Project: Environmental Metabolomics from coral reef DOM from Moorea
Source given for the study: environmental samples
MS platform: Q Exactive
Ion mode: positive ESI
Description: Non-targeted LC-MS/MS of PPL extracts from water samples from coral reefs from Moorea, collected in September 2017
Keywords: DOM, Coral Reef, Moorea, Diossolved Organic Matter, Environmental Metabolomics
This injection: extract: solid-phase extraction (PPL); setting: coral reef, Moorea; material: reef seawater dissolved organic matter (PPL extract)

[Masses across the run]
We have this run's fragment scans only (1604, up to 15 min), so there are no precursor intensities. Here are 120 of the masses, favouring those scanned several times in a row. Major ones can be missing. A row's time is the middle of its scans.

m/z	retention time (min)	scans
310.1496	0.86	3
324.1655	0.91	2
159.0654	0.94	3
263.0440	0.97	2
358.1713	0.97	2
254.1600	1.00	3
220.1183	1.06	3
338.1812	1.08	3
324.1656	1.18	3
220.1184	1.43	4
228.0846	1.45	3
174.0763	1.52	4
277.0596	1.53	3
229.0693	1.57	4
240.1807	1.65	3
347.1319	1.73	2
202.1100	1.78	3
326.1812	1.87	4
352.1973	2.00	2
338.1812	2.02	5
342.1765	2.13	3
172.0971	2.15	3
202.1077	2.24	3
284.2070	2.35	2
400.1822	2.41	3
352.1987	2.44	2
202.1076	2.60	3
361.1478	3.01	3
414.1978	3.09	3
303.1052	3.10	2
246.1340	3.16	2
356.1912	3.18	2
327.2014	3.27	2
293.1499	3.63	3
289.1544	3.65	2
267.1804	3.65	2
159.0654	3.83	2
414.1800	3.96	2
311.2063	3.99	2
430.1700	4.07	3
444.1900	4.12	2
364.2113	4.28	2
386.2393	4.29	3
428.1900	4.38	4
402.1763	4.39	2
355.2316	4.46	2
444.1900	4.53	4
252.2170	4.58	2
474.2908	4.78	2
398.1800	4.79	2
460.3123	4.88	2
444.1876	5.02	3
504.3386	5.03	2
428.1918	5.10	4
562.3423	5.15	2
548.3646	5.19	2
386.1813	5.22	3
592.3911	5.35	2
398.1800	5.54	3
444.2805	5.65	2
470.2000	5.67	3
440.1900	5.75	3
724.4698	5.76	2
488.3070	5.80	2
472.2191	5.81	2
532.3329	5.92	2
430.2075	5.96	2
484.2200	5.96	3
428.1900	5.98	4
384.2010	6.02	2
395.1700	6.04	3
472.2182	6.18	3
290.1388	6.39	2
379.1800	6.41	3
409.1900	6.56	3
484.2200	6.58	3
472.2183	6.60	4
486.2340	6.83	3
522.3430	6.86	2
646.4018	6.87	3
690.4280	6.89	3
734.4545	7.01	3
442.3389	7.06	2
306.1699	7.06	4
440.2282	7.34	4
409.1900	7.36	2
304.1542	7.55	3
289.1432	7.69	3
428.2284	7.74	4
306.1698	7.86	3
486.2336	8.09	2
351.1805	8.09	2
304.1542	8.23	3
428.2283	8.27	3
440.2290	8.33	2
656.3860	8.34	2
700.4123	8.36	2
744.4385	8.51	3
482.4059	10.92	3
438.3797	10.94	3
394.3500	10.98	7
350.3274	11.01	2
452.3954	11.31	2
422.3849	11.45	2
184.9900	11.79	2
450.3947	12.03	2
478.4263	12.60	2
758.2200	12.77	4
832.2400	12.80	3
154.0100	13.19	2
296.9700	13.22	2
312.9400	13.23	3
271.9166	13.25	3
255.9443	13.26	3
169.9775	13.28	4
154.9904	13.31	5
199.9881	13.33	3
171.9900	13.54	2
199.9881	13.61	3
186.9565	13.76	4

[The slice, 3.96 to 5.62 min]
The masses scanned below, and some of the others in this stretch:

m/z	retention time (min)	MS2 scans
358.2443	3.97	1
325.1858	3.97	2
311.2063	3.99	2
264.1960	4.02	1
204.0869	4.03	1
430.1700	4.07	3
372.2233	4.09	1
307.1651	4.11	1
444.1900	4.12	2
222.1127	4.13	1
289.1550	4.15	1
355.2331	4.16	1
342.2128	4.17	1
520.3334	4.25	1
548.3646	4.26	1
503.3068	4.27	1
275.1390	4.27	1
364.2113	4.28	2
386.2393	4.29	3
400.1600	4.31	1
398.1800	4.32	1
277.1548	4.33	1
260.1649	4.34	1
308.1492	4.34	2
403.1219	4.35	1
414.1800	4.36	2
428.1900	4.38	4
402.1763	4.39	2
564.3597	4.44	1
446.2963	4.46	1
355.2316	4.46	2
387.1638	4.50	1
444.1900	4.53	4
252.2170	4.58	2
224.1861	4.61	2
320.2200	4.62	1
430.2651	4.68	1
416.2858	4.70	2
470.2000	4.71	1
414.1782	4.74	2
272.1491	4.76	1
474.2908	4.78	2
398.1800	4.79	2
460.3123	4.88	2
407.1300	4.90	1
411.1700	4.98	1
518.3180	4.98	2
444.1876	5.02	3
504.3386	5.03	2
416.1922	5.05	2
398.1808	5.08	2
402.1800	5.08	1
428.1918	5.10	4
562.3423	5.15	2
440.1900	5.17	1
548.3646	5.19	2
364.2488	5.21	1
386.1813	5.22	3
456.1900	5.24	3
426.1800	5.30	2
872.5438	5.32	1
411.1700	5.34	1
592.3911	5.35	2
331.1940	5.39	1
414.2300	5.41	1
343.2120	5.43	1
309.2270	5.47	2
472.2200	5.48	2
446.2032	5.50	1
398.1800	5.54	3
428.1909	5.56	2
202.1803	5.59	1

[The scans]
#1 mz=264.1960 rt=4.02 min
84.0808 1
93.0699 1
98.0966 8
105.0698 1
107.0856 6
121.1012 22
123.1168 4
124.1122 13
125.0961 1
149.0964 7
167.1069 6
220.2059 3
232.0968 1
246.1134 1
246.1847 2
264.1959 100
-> The ion is C16H26NO2+. (p = 1.00).
Peaks: 93.0699 = C7H9+ | 98.0966 = C6H12N+ | 107.0856 = C8H11+ | 121.1012 = C9H13+ | 123.1168 = C9H15+ | 124.1122 = C8H14N+ | 149.0964 = C10H13O+ | 167.1069 = C10H15O2+ loss of C6H11N | 220.2059 = C15H26N+ loss of CO2 | 246.1847 = C16H24NO+ loss of H2O | 264.1959 = C16H26NO2+ (precursor)

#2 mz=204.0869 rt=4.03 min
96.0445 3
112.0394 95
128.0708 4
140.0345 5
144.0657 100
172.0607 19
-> The ion is C8H14NO5+. (p = 0.99).
Peaks: 112.0394 = C5H6NO2+ loss of C3H8O3 | 140.0345 = C6H6NO3+ | 144.0657 = C6H10NO3+ loss of C2H4O2 | 172.0607 = C7H10NO4+ loss of CH4O

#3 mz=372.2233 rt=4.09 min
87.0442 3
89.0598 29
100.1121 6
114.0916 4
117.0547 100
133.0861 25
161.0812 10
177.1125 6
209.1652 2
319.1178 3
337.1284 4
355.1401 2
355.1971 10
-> The ion is C15H34NO9+. (p = 1.00). Likely class: Carboxylic acids and derivatives.
Peaks: 89.0598 = C4H9O2+ | 117.0547 = C5H9O3+ | 133.0861 = C6H13O3+ | 161.0812 = C7H13O4+ | 177.1125 = C8H17O4+ | 355.1971 = C15H31O9+ loss of NH3

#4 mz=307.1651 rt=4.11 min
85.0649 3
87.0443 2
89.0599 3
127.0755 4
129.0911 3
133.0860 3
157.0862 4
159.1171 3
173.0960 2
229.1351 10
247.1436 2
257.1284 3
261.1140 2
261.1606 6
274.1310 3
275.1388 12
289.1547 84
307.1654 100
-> C16H23N2O4+; most likely C16H22N2O4 as [M+H]+. No structure assigned. (p = 0.89).
Peaks: 127.0755 = C7H11O2+ | 157.0862 = C8H13O3+ | 261.1606 = C15H21N2O2+ loss of CH2O2 | 275.1388 = C15H19N2O3+ loss of CH4O | 289.1547 = C16H21N2O3+ loss of H2O | 307.1654 = C16H23N2O4+ (precursor)

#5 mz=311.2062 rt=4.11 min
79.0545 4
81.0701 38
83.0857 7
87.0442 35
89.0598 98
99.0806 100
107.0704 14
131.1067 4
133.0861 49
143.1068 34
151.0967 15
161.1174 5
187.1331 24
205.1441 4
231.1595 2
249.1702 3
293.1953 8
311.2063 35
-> C14H31O7+; most likely C14H30O7 as [M+H]+. No structure assigned. (p = 0.98).
Peaks: 81.0701 = C6H9+ | 83.0857 = C6H11+ | 87.0442 = C4H7O2+ | 89.0598 = C4H9O2+ | 99.0806 = C6H11O+ | 107.0704 = C4H11O3+ | 133.0861 = C6H13O3+ | 143.1068 = C8H15O2+ | 151.0967 = C6H15O4+ | 161.1174 = C8H17O3+ | 205.1441 = C10H21O4+ | 293.1953 = C14H29O6+ loss of H2O | 311.2063 = C14H31O7+ (precursor)

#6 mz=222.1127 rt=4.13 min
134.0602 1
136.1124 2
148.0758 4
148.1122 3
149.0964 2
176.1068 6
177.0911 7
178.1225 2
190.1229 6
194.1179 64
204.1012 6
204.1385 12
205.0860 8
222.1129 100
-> The ion is C12H16NO3+. (p = 1.00).
Peaks: 148.0758 = C9H10NO+ loss of C3H6O2 | 148.1122 = C10H14N+ loss of C2H2O3 | 176.1068 = C11H14NO+ loss of CH2O2 | 177.0911 = C11H13O2+ loss of CH3NO | 194.1179 = C11H16NO2+ loss of CO | 204.1012 = C12H14NO2+ loss of H2O | 205.0860 = C12H13O3+ loss of NH3 | 222.1129 = C12H16NO3+ (precursor)

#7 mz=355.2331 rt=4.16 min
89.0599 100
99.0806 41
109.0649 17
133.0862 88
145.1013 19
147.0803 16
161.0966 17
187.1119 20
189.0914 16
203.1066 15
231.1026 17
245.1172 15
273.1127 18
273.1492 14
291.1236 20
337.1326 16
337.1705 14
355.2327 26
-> C16H35O8+; most likely C16H34O8 as [M+H]+. No structure assigned. (p = 0.94).
Peaks: 89.0599 = C4H9O2+ | 99.0806 = C6H11O+ | 109.0649 = C7H9O+ | 133.0862 = C6H13O3+ | 145.1013 = C11H13+ | 147.0803 = C10H11O+ | 161.0966 = C11H13O+ | 187.1119 = C13H15O+ | 189.0914 = C12H13O2+ | 355.2327 = C16H35O8+ (precursor)

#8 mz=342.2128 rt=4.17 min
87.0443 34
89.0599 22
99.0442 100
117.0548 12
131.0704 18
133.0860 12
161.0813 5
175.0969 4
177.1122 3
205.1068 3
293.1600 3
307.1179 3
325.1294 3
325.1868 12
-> C14H32NO8+; most likely C14H28O8 as [M+NH4]+. No structure assigned. (p = 0.99).
Chance of each structure for C14H28O8 [M+NH4]+: 23% COC(=O)CCOCCOCCOCCOCCOCCO | 77% not listed
Peaks: 87.0443 = C4H7O2+ | 89.0599 = C4H9O2+ | 99.0442 = C5H7O2+ | 117.0548 = C5H9O3+ | 131.0704 = C6H11O3+ | 133.0860 = C6H13O3+ | 161.0813 = C7H13O4+ | 175.0969 = C8H15O4+ | 325.1868 = C14H29O8+ loss of NH3

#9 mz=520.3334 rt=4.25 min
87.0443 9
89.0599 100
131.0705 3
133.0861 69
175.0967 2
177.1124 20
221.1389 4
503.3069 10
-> Level 2: undecaethylene glycol | C22H46O12 | [M+NH4]+ | OCCOCCOCCOCCOCCOCCOCCOCCOCCOCCOCCO. Compound class: Organic oxygen compounds / Organooxygen compounds.
Peaks: 87.0443 = C4H7O2+ | 89.0599 = C4H9O2+ (*CCOCCO) | 131.0705 = C6H11O3+ | 133.0861 = C6H13O3+ (*CCOCCOCCO) | 175.0967 = C8H15O4+ | 177.1124 = C8H17O4+ (*CCOCCOCCOCCO) | 221.1389 = C10H21O5+ (*CCOCCOCCOCCOCCO) | 503.3069 = C22H47O12+ loss of NH3

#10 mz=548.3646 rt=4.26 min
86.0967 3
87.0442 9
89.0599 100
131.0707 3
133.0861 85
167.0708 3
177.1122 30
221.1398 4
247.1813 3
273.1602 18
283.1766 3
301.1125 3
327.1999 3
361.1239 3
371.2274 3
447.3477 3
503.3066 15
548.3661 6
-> C24H54NO12+; most likely C24H50O12 as [M+NH4]+. No structure assigned. (p = 0.92). Likely class: Organooxygen compounds.
Chance of each structure for C24H50O12 [M+NH4]+: 13% CCOCCOCCOCCOCCOCCOCCOCCOCCOCCOCCOCCO (in silico) | 87% not listed
Peaks: 87.0442 = C4H7O2+ | 89.0599 = C4H9O2+ | 133.0861 = C6H13O3+ | 177.1122 = C8H17O4+ | 503.3066 = C22H47O12+ loss of C2H7N | 548.3661 = C24H54NO12+ (precursor)

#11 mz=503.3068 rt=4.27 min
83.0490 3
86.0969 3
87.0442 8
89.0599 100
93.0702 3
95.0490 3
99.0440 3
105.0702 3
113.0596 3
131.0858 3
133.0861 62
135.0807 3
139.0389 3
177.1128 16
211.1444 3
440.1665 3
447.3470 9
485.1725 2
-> Comes out with scan 9, and the two masses fit one molecule, C22H46O12, as [M+NH4]+ there and [M+H]+ here. [M+H]+ of C22H46O12, probably undecaethylene glycol, OCCOCCOCCOCCOCCOCCOCCOCCOCCOCCOCCO. This scan alone may not settle the call. (p = 0.70).
Chance of each structure for C22H46O12 [M+H]+: 70% undecaethylene glycol, OCCOCCOCCOCCOCCOCCOCCOCCOCCOCCOCCO | 30% not listed
Peaks: 87.0442 = C4H7O2+ | 89.0599 = C4H9O2+ (*CCOCCO) | 133.0861 = C6H13O3+ (*CCOCCOCCO) | 177.1128 = C8H17O4+ (*CCOCCOCCOCCO)

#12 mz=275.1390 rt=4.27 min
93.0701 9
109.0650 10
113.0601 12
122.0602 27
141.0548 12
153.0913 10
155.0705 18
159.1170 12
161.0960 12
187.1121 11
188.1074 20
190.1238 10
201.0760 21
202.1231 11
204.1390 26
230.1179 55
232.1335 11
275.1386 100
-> The ion is C15H19N2O3+. (p = 1.00).
Peaks: 93.0701 = C7H9+ | 109.0650 = C7H9O+ | 113.0601 = C6H9O2+ | 122.0602 = C7H8NO+ | 141.0548 = C7H9O3+ | 153.0913 = C9H13O2+ | 155.0705 = C8H11O3+ | 159.1170 = C12H15+ | 161.0960 = C11H13O+ | 187.1121 = C13H15O+ loss of C2H4N2O2 | 188.1074 = C12H14NO+ loss of C3H5NO2 | 190.1238 = C12H16NO+ loss of C3H3NO2 | 202.1231 = C13H16NO+ loss of C2H3NO2 | 204.1390 = C13H18NO+ loss of C2HNO2 | 230.1179 = C14H16NO2+ loss of CH3NO | 232.1335 = C14H18NO2+ loss of HNCO | 275.1386 = C15H19N2O3+ (precursor)

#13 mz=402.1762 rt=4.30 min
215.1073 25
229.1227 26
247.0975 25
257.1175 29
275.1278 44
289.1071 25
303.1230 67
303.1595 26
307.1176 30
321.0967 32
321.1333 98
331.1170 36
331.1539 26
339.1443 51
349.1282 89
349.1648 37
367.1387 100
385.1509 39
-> C18H28NO9+; most likely C18H24O9 as [M+NH4]+. No structure assigned. (p = 0.97).
Peaks: 215.1073 = C14H15O2+ | 229.1227 = C15H17O2+ | 257.1175 = C16H17O3+ | 275.1278 = C16H19O4+ | 289.1071 = C16H17O5+ | 303.1230 = C17H19O5+ | 307.1176 = C16H19O6+ | 321.0967 = C16H17O7+ | 321.1333 = C17H21O6+ | 339.1443 = C17H23O7+ loss of CH5NO2 | 349.1282 = C18H21O7+ loss of 2 H2O + NH3 | 367.1387 = C18H23O8+ loss of H2O + NH3 | 385.1509 = C18H25O9+ loss of NH3

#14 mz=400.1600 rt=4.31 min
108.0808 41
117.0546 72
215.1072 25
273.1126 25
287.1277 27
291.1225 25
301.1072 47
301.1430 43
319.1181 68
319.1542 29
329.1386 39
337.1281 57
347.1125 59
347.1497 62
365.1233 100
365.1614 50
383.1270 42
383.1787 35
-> The ion is C18H26NO9+. (p = 1.00).
Peaks: 117.0546 = C5H9O3+ | 215.1072 = C14H15O2+ | 273.1126 = C16H17O4+ | 287.1277 = C17H19O4+ | 291.1225 = C16H19O5+ | 301.1072 = C17H17O5+ | 319.1181 = C17H19O6+ | 337.1281 = C17H21O7+ loss of CH5NO2 | 347.1125 = C18H19O7+ loss of 2 H2O + NH3 | 365.1233 = C18H21O8+ loss of H2O + NH3

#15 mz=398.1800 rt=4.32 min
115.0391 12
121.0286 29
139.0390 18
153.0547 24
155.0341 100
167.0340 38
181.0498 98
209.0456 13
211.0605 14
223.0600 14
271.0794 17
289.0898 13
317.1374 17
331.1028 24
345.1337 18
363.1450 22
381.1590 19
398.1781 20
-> C19H28NO8+; most likely C19H24O8 as [M+NH4]+. No structure assigned. (p = 0.94).
Peaks: 115.0391 = C5H7O3+ | 121.0286 = C7H5O2+ | 139.0390 = C7H7O3+ | 153.0547 = C8H9O3+ | 155.0341 = C7H7O4+ | 167.0340 = C8H7O4+ | 181.0498 = C9H9O4+ | 209.0456 = C10H9O5+ | 211.0605 = C10H11O5+ | 223.0600 = C11H11O5+ | 345.1337 = C19H21O6+ loss of 2 H2O + NH3 | 363.1450 = C19H23O7+ loss of H2O + NH3 | 398.1781 = C19H28NO8+ (precursor)

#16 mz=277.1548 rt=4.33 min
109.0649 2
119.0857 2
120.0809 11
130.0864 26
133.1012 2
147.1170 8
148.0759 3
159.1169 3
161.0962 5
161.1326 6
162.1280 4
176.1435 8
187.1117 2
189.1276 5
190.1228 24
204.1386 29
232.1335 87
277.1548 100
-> The ion is C15H21N2O3+. (p = 1.00).
Peaks: 120.0809 = C8H10N+ | 130.0864 = C6H12NO2+ | 147.1170 = C11H15+ | 161.0962 = C11H13O+ | 161.1326 = C12H17+ | 162.1280 = C11H16N+ | 176.1435 = C12H18N+ | 189.1276 = C13H17O+ loss of C2H4N2O2 | 190.1228 = C12H16NO+ loss of C3H5NO2 | 204.1386 = C13H18NO+ loss of C2H3NO2 | 232.1335 = C14H18NO2+ loss of CH3NO | 277.1548 = C15H21N2O3+ (precursor)

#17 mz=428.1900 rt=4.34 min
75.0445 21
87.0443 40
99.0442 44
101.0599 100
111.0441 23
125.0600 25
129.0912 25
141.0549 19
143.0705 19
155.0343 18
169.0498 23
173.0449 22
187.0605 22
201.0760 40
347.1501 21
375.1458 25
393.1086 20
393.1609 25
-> C20H30NO9+; most likely C20H26O9 as [M+NH4]+. No structure assigned. (p = 0.93).
Peaks: 75.0445 = C3H7O2+ | 87.0443 = C4H7O2+ | 99.0442 = C5H7O2+ | 101.0599 = C5H9O2+ | 111.0441 = C6H7O2+ | 125.0600 = C7H9O2+ | 129.0912 = C7H13O2+ | 141.0549 = C7H9O3+ | 143.0705 = C7H11O3+ | 155.0343 = C7H7O4+ | 169.0498 = C8H9O4+ | 173.0449 = C7H9O5+ | 187.0605 = C8H11O5+ | 201.0760 = C9H13O5+ | 347.1501 = C19H23O6+

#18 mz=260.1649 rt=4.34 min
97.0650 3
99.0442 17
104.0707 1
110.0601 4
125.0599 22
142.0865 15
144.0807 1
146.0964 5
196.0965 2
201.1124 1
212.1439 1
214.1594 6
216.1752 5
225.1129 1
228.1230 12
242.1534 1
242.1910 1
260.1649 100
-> The ion is C16H22NO2+. (p = 0.98).
Peaks: 97.0650 = C6H9O+ | 99.0442 = C5H7O2+ | 104.0707 = C4H10NO2+ | 110.0601 = C6H8NO+ | 125.0599 = C7H9O2+ | 142.0865 = C7H12NO2+ | 144.0807 = C10H10N+ | 146.0964 = C10H12N+ | 212.1439 = C15H18N+ loss of CH4O2 | 214.1594 = C15H20N+ loss of CH2O2 | 216.1752 = C15H22N+ loss of CO2 | 242.1534 = C16H20NO+ loss of H2O | 260.1649 = C16H22NO2+ (precursor)

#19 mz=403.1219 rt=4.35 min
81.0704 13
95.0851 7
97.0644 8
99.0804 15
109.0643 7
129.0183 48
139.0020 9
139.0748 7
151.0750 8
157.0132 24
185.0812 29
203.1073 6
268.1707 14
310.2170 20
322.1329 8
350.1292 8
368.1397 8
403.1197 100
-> C15H24NaO11+; most likely C15H24O11 as [M+Na]+. No structure assigned. This ion alone may not settle the call. (p = 0.83).
Peaks: 81.0704 = C6H9+ | 95.0851 = C7H11+ | 97.0644 = C6H9O+ | 99.0804 = C6H11O+ | 109.0643 = C7H9O+ | 129.0183 = C5H5O4+ | 139.0748 = C8H11O2+ | 151.0750 = C9H11O2+ | 157.0132 = C6H5O5+ | 185.0812 = C9H13O4+ | 203.1073 = C13H15O2+ | 403.1197 = C15H24NaO11+ (precursor)

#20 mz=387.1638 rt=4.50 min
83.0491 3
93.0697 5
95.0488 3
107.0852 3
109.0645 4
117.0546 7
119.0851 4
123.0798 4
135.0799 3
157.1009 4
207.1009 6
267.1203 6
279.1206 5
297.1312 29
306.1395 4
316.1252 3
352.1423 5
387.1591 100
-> Mass differences fit C6H12O6 to 207.1009. Low-mass fragments fit 117.0546 C5H9O3+, 109.0645 C7H9O+, 95.0488 C6H7O+, 93.0697 C7H9+, 83.0491 C5H7O+. No confident formula. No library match.

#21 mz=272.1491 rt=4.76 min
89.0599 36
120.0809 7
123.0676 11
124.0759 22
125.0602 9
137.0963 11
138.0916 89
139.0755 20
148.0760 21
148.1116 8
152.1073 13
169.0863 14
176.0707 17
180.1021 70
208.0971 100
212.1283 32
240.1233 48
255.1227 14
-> C13H22NO5+; most likely C13H21NO5 as [M+H]+. No structure assigned. (p = 0.86).
Peaks: 89.0599 = C4H9O2+ | 120.0809 = C8H10N+ | 123.0676 = C7H9NO+• | 124.0759 = C7H10NO+ | 125.0602 = C7H9O2+ | 137.0963 = C9H13O+ | 138.0916 = C8H12NO+ | 139.0755 = C8H11O2+ | 148.0760 = C9H10NO+ | 148.1116 = C10H14N+ | 152.1073 = C9H14NO+ | 169.0863 = C9H13O3+ | 176.0707 = C10H10NO2+ | 180.1021 = C10H14NO2+ loss of C3H8O3 | 208.0971 = C11H14NO3+ | 212.1283 = C11H18NO3+ loss of C2H4O2 | 240.1233 = C12H18NO4+ loss of CH4O | 255.1227 = C13H19O5+ loss of NH3

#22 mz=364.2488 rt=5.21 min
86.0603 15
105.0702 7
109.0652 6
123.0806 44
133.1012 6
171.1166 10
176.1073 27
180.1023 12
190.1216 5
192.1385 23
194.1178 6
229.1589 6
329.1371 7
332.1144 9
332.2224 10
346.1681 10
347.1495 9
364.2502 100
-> Tentative composition C21H34NO4+. (p = 0.90).
Peaks: 86.0603 = C4H8NO+ | 105.0702 = C8H9+ | 109.0652 = C7H9O+ | 123.0806 = C8H11O+ | 133.1012 = C10H13+ | 171.1166 = C13H15+ | 176.1073 = C11H14NO+ | 180.1023 = C10H14NO2+ | 192.1385 = C12H18NO+ | 194.1178 = C11H16NO2+ | 229.1589 = C16H21O+ | 332.2224 = C20H30NO3+ loss of CH4O | 364.2502 = C21H34NO4+ (precursor)

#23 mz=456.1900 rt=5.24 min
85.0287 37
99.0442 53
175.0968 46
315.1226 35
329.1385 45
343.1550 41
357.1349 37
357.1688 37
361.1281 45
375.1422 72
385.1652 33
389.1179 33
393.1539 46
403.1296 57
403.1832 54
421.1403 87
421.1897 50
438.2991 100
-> Low-mass fragments fit 99.0442 C5H7O2+, 85.0287 C4H5O2+. No confident formula. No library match.

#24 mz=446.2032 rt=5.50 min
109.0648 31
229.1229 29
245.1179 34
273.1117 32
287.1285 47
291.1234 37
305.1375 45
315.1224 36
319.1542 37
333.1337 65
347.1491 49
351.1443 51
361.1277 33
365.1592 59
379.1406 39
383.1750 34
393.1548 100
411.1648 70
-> C20H32NO10+; most likely C20H28O10 as [M+NH4]+. No structure assigned. (p = 0.93).
Peaks: 109.0648 = C7H9O+ | 229.1229 = C15H17O2+ | 245.1179 = C15H17O3+ | 287.1285 = C17H19O4+ | 315.1224 = C18H19O5+ | 319.1542 = C18H23O5+ | 333.1337 = C18H21O6+ | 347.1491 = C19H23O6+ | 351.1443 = C18H23O7+ | 361.1277 = C19H21O7+ | 365.1592 = C19H25O7+ | 393.1548 = C20H25O8+ loss of 2 H2O + NH3 | 411.1648 = C20H27O9+ loss of H2O + NH3

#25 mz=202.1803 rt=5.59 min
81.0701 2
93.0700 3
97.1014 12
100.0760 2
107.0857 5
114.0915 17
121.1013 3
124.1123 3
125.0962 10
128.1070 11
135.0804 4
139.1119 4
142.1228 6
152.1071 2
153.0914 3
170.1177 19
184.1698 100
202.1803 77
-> The ion is C11H24NO2+. (p = 1.00).
Peaks: 97.1014 = C7H13+ | 107.0857 = C8H11+ | 114.0915 = C6H12NO+ loss of C5H12O | 125.0962 = C8H13O+ | 128.1070 = C7H14NO+ loss of C4H10O | 139.1119 = C9H15O+ | 142.1228 = C8H16NO+ loss of C3H8O | 184.1698 = C11H22NO+ loss of H2O | 202.1803 = C11H24NO2+ (precursor)

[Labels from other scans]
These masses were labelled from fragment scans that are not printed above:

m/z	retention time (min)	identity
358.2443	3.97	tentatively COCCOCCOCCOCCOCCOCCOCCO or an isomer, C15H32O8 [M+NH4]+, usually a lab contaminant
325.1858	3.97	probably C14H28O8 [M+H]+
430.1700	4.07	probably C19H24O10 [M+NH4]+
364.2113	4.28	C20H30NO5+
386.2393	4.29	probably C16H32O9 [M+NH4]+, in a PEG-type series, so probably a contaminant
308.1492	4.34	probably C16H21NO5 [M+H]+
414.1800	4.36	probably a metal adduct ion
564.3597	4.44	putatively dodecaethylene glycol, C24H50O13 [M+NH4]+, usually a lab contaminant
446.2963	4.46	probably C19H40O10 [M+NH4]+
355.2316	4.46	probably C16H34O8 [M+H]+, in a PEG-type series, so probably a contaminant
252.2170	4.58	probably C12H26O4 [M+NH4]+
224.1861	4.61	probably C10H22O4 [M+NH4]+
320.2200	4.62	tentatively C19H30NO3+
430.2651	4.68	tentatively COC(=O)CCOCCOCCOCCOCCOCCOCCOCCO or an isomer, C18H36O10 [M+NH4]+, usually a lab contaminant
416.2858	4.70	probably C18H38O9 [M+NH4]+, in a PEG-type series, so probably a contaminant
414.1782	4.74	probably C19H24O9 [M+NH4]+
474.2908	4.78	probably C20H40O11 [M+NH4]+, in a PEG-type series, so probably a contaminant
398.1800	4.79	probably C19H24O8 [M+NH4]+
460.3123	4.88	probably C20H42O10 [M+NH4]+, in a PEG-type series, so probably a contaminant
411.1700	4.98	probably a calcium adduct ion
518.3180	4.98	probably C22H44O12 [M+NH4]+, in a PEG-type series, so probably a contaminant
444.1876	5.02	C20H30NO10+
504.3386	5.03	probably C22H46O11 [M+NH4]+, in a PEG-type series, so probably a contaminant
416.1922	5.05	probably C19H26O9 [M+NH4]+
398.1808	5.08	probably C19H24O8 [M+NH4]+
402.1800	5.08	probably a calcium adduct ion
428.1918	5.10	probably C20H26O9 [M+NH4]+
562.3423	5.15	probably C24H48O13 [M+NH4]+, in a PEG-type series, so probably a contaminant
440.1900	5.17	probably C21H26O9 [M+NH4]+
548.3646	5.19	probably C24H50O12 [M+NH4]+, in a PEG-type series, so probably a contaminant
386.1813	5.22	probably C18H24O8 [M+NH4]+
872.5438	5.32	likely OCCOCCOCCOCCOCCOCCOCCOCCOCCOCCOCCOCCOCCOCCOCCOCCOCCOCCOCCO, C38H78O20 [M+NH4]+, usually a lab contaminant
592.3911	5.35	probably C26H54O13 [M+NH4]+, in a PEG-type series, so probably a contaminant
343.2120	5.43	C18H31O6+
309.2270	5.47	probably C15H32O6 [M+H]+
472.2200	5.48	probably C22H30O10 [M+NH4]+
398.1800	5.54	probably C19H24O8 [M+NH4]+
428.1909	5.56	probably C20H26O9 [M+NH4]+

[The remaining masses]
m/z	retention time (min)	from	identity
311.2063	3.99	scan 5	probably C14H30O7 [M+H]+, in a PEG-type series, so probably a contaminant
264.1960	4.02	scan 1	C16H26NO2+
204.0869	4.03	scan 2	C8H14NO5+
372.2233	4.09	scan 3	C15H34NO9+, in a PEG-type series, so probably a contaminant
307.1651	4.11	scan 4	probably C16H22N2O4 [M+H]+
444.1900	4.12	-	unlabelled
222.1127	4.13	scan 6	C12H16NO3+
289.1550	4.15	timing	probably [M+H-H2O]+ of the molecule that gives 307.1651 (C16H22N2O4)
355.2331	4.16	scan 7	probably C16H34O8 [M+H]+, in a PEG-type series, so probably a contaminant
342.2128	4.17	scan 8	probably C14H28O8 [M+NH4]+, in a PEG-type series, so probably a contaminant
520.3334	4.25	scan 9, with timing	probably [M+NH4]+ of the molecule that gives 503.3068 (likely undecaethylene glycol), usually a lab contaminant
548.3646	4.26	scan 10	probably C24H50O12 [M+NH4]+
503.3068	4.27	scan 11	likely undecaethylene glycol, C22H46O12 [M+H]+, usually a lab contaminant
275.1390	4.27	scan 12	C15H19N2O3+
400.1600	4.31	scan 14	C18H26NO9+
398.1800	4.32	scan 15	probably C19H24O8 [M+NH4]+
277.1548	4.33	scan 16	C15H21N2O3+
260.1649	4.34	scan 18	C16H22NO2+
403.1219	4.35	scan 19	probably C15H24O11 [M+Na]+
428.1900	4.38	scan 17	probably C20H26O9 [M+NH4]+
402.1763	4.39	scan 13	probably C18H24O9 [M+NH4]+
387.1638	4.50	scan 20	unlabelled
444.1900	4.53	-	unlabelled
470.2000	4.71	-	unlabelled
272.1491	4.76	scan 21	probably C13H21NO5 [M+H]+
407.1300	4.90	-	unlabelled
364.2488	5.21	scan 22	tentatively C21H34NO4+
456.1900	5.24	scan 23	unlabelled
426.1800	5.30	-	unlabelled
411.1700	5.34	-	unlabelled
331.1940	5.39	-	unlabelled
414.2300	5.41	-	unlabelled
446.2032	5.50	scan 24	probably C20H28O10 [M+NH4]+
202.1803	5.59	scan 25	C11H24NO2+

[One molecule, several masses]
- At 4.11 min, 2 masses probably come from one molecule, C16H22N2O4: 307.1651 [M+H]+ and 289.1550 [M+H-H2O]+.
- At 4.27 min, 2 masses probably come from one molecule, likely undecaethylene glycol (C22H46O12), usually a lab contaminant: 503.3068 [M+H]+ and 520.3334 [M+NH4]+.